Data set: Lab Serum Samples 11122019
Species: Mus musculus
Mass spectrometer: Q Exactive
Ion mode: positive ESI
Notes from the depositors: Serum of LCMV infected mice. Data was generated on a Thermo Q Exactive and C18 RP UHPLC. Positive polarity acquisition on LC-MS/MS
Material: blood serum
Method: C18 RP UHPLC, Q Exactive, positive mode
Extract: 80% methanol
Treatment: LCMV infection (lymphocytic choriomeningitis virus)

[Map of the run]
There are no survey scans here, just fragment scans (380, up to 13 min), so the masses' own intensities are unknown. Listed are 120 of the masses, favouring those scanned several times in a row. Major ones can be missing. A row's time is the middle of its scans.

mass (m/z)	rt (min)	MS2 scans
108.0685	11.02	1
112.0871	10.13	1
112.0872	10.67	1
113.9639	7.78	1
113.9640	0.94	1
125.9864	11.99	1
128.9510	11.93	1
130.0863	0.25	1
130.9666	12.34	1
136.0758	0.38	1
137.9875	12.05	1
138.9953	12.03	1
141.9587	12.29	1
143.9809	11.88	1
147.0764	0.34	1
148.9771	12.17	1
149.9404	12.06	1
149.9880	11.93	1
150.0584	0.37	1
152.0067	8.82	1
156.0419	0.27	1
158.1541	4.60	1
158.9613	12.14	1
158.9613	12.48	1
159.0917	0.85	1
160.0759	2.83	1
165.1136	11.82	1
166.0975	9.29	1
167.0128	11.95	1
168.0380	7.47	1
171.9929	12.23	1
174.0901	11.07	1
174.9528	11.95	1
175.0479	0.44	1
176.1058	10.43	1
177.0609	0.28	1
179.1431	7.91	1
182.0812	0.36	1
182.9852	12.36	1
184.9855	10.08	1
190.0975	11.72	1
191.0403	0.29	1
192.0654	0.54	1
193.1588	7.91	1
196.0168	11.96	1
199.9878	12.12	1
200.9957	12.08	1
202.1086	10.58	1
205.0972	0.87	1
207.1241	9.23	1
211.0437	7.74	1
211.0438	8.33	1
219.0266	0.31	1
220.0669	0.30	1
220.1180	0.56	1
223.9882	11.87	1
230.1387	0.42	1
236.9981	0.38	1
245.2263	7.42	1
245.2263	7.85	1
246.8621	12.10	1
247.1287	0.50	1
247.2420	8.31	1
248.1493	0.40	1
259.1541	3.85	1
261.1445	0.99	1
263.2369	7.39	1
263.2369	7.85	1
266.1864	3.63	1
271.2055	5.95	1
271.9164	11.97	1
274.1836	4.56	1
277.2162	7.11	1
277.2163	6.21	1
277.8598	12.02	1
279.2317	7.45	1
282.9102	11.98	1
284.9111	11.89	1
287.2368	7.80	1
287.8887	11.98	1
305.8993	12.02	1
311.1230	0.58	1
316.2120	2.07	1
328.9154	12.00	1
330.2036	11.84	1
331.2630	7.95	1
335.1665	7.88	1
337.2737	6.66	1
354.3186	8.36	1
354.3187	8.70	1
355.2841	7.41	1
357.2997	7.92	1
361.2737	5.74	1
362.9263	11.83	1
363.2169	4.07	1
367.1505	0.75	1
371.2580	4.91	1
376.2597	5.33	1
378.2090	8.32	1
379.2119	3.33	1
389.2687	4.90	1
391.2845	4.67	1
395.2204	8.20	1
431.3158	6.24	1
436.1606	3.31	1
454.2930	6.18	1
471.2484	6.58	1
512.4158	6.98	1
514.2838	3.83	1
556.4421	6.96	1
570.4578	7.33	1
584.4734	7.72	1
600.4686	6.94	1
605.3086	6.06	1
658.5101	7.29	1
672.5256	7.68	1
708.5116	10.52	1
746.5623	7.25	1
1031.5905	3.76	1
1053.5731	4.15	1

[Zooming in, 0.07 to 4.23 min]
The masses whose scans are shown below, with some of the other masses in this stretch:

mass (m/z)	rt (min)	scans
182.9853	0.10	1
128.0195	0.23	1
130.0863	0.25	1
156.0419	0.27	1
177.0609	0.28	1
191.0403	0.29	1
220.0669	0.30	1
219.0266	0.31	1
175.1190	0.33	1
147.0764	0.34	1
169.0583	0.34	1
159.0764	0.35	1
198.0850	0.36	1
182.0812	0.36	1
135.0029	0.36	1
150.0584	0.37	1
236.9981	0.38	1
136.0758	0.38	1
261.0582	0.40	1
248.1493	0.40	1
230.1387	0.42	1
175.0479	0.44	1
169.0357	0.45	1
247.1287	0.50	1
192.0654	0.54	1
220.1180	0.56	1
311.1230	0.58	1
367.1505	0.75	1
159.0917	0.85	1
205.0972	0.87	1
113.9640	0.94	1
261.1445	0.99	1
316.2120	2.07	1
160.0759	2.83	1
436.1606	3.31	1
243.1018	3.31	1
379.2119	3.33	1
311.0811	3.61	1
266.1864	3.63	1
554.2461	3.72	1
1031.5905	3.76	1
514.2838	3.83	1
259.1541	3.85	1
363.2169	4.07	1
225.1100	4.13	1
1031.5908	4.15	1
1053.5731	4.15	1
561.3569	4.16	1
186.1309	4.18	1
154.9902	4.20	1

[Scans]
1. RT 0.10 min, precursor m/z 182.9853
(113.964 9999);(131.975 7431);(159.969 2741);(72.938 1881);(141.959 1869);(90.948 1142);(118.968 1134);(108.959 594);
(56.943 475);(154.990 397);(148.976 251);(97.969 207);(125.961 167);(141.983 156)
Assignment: Reads as inorganic or metal-containing ion. (p = 0.80)

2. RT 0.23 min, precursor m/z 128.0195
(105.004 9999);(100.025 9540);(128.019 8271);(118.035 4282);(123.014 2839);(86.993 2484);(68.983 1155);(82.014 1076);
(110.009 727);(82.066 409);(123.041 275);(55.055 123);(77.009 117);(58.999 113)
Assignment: Reads as magnesium adduct ion (MgC3H6NO3+). (p = 0.73)

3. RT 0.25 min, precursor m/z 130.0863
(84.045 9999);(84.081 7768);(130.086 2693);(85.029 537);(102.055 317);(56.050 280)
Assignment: Tentatively Pipecolic acid, O=C(O)C1CCCCN1 (C6H11NO2, [M+H]+). (p = 0.70). Class: Carboxylic acids and derivatives.
Peak assignments: 84.045 C4H6NO+ (C2H6O lost); 84.081 C5H10N+ (CH2O2 lost); 85.029 C4H5O2+ (C2H7N lost); 130.086 precursor
Structure candidates for C6H11NO2 [M+H]+, most likely first: 0.70 Pipecolic acid, O=C(O)C1CCCCN1; 0.30 none of these

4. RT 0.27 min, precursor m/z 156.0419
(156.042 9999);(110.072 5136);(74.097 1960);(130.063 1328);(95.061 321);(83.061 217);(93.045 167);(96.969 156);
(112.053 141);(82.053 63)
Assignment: No confident formula. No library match.

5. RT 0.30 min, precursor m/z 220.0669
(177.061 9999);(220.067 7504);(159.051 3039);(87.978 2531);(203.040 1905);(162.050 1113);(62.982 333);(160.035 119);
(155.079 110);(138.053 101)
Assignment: Losses from the precursor: NH3 to 203.040, HNCO to 177.061. No confident formula. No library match.

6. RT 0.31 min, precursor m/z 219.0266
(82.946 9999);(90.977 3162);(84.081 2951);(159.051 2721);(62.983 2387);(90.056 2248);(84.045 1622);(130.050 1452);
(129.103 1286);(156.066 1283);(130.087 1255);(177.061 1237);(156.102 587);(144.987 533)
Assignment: Fragments with one fitting formula: 130.050 C5H8NO3+, 90.056 C3H8NO2+, 84.045 C4H6NO+. Possible markers: 84.045 (glutamate or glutamine fragment). No confident formula. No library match.

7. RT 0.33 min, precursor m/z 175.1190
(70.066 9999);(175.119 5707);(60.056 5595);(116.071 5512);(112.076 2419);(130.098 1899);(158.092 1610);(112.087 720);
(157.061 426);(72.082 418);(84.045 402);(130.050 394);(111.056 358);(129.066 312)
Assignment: Tentatively Arginine, NC(N)=NCCCC(N)C(=O)O (C6H14N4O2, [M+H]+). (p = 0.68). Class: Carboxylic acids and derivatives.
Peak assignments: 70.066 C4H8N+; 72.082 C4H10N+; 84.045 C4H6NO+ (C2H9N3O lost); 112.087 C5H10N3+ (CH5NO2 lost); 116.071 C5H10NO2+ (CH5N3 lost); 130.098 C5H12N3O+ (CH3NO lost); 158.092 C6H12N3O2+ (NH3 lost); 175.119 precursor
Structure candidates for C6H14N4O2 [M+H]+, most likely first: 0.68 Arginine, NC(N)=NCCCC(N)C(=O)O; 0.32 none of these

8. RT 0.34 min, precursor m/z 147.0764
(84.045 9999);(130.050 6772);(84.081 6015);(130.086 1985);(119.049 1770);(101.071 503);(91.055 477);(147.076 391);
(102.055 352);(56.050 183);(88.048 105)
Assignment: C5H10N2O3, seen as [M+H]+; assigned to Glutamine, NC(=O)CCC(N)C(=O)O. (p = 0.93). Class: Carboxylic acids and derivatives.
Peak assignments: 84.045 C4H6NO+ (CH5NO2 lost); 101.071 C4H9N2O+ (CH2O2 lost); 130.050 C5H8NO3+ (NH3 lost); 147.076 precursor
Structure candidates for C5H10N2O3 [M+H]+, most likely first: 0.93 Glutamine, NC(=O)CCC(N)C(=O)O; 0.07 none of these

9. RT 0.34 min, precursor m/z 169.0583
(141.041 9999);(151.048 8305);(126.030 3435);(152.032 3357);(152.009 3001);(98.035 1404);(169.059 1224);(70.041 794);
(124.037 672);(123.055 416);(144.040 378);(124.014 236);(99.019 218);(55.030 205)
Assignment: Appears at about the same time as scan 8, and the two masses fit one molecule, C5H10N2O3, as [M+H]+ there and [M+Na]+ here. Likely Glutamine, NC(=O)CCC(N)C(=O)O (C5H10N2O3, [M+Na]+). (p = 0.85). Class: Carboxylic acids and derivatives.
Peak assignments: 124.037 C4H7NNaO2+ (CH3NO lost); 151.048 C5H8N2NaO2+ (H2O lost); 152.032 C5H7NNaO3+ (NH3 lost); 169.059 precursor
Structure candidates for C5H10N2O3 [M+Na]+, most likely first: 0.85 Glutamine, NC(=O)CCC(N)C(=O)O; 0.15 none of these

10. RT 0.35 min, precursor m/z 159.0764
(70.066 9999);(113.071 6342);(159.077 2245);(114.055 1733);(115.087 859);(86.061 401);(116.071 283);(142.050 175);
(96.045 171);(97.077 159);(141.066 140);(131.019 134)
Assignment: C6H11N2O3+; most likely C6H10N2O3 as [M+H]+. No structure assigned. (p = 0.86). Class: Carboxylic acids and derivatives.
Peak assignments: 70.066 C4H8N+ (C2H3NO3 lost); 86.061 C4H8NO+ (C2H3NO2 lost); 113.071 C5H9N2O+ (CH2O2 lost); 114.055 C5H8NO2+ (CH3NO lost); 115.087 C5H11N2O+ (CO2 lost); 159.077 precursor
Structure candidates for C6H10N2O3 [M+H]+, most likely first: 0.09 NC(CCCN=C=O)C(=O)O (in silico); 0.07 2-oxo-1,3-diazepane-4-carboxylic acid, O=C1NCCCC(C(=O)O)N1; 0.84 none of these

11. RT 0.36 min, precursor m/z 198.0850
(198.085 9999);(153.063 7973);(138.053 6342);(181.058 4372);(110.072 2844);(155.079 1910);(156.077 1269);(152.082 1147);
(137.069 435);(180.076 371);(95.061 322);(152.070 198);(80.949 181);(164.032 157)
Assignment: Level 2: Citrulline | C6H13N3O3 | [M+Na]+ | NC(=O)NCCCC(N)C(=O)O.
Peak assignments: 137.069 C5H10N2NaO+ (CH3NO2 lost); 138.053 C5H9NNaO2+ (CH4N2O lost); 153.063 C5H10N2NaO2+ (CH3NO lost); 155.079 C5H12N2NaO2+ (HNCO lost); 180.076 C6H11N3NaO2+ (H2O lost); 181.058 C6H10N2NaO3+ (NH3 lost); 198.085 precursor

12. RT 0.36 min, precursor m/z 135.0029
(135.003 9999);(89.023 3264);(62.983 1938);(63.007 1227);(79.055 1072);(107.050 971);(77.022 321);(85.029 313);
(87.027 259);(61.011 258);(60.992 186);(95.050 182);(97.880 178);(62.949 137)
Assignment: No confident formula. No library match.

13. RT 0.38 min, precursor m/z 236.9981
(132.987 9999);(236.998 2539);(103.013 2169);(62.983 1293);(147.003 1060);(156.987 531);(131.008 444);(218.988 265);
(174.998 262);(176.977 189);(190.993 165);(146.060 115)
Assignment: Reads as inorganic or metal-containing ion. This scan alone may not settle the call. (p = 0.78)

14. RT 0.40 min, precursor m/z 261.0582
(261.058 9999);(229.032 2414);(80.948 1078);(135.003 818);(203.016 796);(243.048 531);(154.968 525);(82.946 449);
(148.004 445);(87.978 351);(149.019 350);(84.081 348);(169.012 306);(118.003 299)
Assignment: Losses from the precursor: H2O to 243.048, CH4O to 229.032. No confident formula. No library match.

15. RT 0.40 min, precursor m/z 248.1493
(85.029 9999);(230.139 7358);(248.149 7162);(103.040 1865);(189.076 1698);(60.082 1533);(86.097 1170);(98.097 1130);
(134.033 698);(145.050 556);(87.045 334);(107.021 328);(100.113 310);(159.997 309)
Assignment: [M+H]+ of CAR 4:0;O, C11H21NO5 (rule-based lipid annotation).
Peak assignments: 60.082 C3H10N+; 85.029 C4H5O2+; 86.097 C5H12N+; 98.097 C6H12N+; 103.040 C4H7O3+; 145.050 C6H9O4+; 189.076 C8H13O5+ (C3H9N lost); 230.139 C11H20NO4+ (H2O lost); 248.149 precursor

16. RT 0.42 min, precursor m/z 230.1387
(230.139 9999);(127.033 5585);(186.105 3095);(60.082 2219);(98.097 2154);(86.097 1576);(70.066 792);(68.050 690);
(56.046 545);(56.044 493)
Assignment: Elutes with scan 15, and the two masses fit one molecule, C11H21NO5, as [M+H]+ there and [M+H-H2O]+ here. So this ion is probably C11H20NO4+.

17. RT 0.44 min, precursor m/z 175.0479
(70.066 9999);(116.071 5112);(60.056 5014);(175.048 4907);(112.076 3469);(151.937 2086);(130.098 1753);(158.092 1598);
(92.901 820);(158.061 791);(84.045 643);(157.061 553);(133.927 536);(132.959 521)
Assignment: Composition C7H8N2NaO2+; not identified further. Another ion of the same compound would help confirm this.

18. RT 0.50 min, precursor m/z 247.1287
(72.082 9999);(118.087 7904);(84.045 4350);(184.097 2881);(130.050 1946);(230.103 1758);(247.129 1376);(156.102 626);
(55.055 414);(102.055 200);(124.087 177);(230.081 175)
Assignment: Likely gamma-glutamylvaline, CC(C)C(NC(=O)CCC(N)C(=O)O)C(=O)O (C10H18N2O5, [M+H]+). (p = 0.71). Class: Carboxylic acids and derivatives.
Peak assignments: 55.055 C4H7+; 72.082 C4H10N+ valine immonium; 84.045 C4H6NO+; 118.087 C5H12NO2+ (*NC(C(=O)O)C(C)C); 130.050 C5H8NO3+ (*C(=O)CCC(N)C(=O)O); 156.102 C8H14NO2+ (C2H5NO3 lost); 184.097 C9H14NO3+ (CH5NO2 lost); 230.103 C10H16NO5+ (NH3 lost); 247.129 precursor
Structure candidates for C10H18N2O5 [M+H]+, most likely first: 0.71 gamma-glutamylvaline, CC(C)C(NC(=O)CCC(N)C(=O)O)C(=O)O; 0.04 2-amino-5-[[(1S)-1-carboxybutyl]amino]-5-oxopentanoic acid, CCCC(NC(=O)CCC(N)C(=O)O)C(=O)O; 0.25 none of these

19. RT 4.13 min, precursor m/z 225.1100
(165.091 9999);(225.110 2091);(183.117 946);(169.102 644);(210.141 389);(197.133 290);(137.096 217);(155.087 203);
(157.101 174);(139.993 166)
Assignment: Best ion formula, uncertain: C10H18NaO4+. (p = 0.50).
Peak assignments: 165.091 C10H13O2+; 225.110 precursor

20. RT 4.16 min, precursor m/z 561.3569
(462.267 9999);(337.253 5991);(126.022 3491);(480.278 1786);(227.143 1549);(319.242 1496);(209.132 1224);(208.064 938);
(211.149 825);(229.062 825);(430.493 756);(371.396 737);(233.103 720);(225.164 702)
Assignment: C28H53N2O7S+; most likely C28H49NO7S as [M+NH4]+. No structure assigned. (p = 0.79). Class: Steroids and steroid derivatives.
Peak assignments: 126.022 C2H8NO3S+; 208.064 C7H14NO4S+; 209.132 C8H21N2O2S+; 211.149 C16H19+; 225.164 C17H21+; 227.143 C16H19O+; 233.103 C10H17O6+; 319.242 C16H35N2O2S+; 337.253 C16H37N2O3S+; 480.278 C26H42NO5S+
Structure candidates for C28H49NO7S [M+NH4]+, most likely first: 0.07 CCOC1CCC2(C)C(C1)CC(O)C1C2CC(O)C2(C)C(C(C)CCC(=O)NCCS(=O)(=O)O)CCC12 (in silico); 0.06 CCOC1CC2CC(O)CCC2(C)C2CC(O)C3(C)C(C(C)CCC(=O)NCCS(=O)(=O)O)CCC3C12 (in silico); 0.87 none of these

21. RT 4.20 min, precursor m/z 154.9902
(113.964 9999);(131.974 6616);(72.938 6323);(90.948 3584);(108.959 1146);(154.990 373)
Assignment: Reads as inorganic or metal-containing ion. (p = 0.80)

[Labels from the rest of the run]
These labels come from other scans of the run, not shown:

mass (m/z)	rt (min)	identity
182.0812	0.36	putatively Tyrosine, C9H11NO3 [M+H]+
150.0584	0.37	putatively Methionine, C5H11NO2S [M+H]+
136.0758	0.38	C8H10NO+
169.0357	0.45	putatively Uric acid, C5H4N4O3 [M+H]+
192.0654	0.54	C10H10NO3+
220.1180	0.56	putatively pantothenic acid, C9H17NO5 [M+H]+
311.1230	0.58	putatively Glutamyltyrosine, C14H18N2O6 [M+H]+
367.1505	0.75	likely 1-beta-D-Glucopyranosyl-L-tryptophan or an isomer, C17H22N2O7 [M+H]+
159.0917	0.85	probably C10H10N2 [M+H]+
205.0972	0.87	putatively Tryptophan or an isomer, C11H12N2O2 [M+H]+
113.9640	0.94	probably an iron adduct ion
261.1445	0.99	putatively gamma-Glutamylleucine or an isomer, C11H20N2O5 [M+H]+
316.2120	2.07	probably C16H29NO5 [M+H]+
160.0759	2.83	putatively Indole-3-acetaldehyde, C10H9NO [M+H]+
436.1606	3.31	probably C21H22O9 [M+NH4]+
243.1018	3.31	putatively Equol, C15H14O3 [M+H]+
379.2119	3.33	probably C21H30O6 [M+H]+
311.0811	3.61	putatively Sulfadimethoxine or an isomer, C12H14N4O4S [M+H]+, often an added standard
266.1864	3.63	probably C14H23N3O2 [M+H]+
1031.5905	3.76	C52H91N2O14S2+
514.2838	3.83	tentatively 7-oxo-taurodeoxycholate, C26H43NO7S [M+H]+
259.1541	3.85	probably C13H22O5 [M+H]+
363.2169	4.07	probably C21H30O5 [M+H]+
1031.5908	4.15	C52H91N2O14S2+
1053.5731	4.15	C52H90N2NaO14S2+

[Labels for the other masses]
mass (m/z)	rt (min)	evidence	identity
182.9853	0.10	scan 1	probably an inorganic or metal-containing ion
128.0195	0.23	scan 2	probably a magnesium adduct ion
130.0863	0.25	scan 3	tentatively Pipecolic acid, C6H11NO2 [M+H]+
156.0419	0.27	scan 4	no label
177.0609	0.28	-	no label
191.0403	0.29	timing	probably [M+2Na-H]+ of the molecule that gives 147.0764 (Glutamine)
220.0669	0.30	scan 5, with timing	probably [M+2Na-H]+ of the molecule that gives 198.0850 (putatively Citrulline)
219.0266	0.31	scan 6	no label
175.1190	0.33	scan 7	tentatively Arginine, C6H14N4O2 [M+H]+
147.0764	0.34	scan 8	Glutamine, C5H10N2O3 [M+H]+
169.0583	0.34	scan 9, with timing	probably [M+Na]+ of the molecule that gives 147.0764 (Glutamine)
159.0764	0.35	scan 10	probably C6H10N2O3 [M+H]+
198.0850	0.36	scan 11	putatively Citrulline, C6H13N3O3 [M+Na]+
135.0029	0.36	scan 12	no label
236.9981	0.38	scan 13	probably an inorganic or metal-containing ion
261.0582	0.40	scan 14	no label
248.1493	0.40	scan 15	CAR 4:0;O, C11H21NO5 [M+H]+
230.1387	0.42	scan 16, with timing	probably [M+H-H2O]+ of the molecule that gives 248.1493 (CAR 4:0;O)
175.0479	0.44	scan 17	probably C7H8N2NaO2+
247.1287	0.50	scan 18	likely gamma-glutamylvaline, C10H18N2O5 [M+H]+
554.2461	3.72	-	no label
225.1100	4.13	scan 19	tentatively C10H18NaO4+
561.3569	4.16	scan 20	probably C28H49NO7S [M+NH4]+
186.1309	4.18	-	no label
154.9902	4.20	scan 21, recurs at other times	probably an inorganic or metal-containing ion (perhaps background, or a peak's tail)

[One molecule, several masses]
- At 0.34 min, 3 masses probably come from one molecule, Glutamine (C5H10N2O3): 147.0764 [M+H]+, 169.0583 [M+Na]+ and 191.0403 [M+2Na-H]+.
- At 0.36 min, 2 masses probably come from one molecule, putatively Citrulline (C6H13N3O3): 198.0850 [M+Na]+ and 220.0669 [M+2Na-H]+.
- At 0.40 min, 2 masses probably come from one molecule, CAR 4:0;O (C11H21NO5): 248.1493 [M+H]+ and 230.1387 [M+H-H2O]+.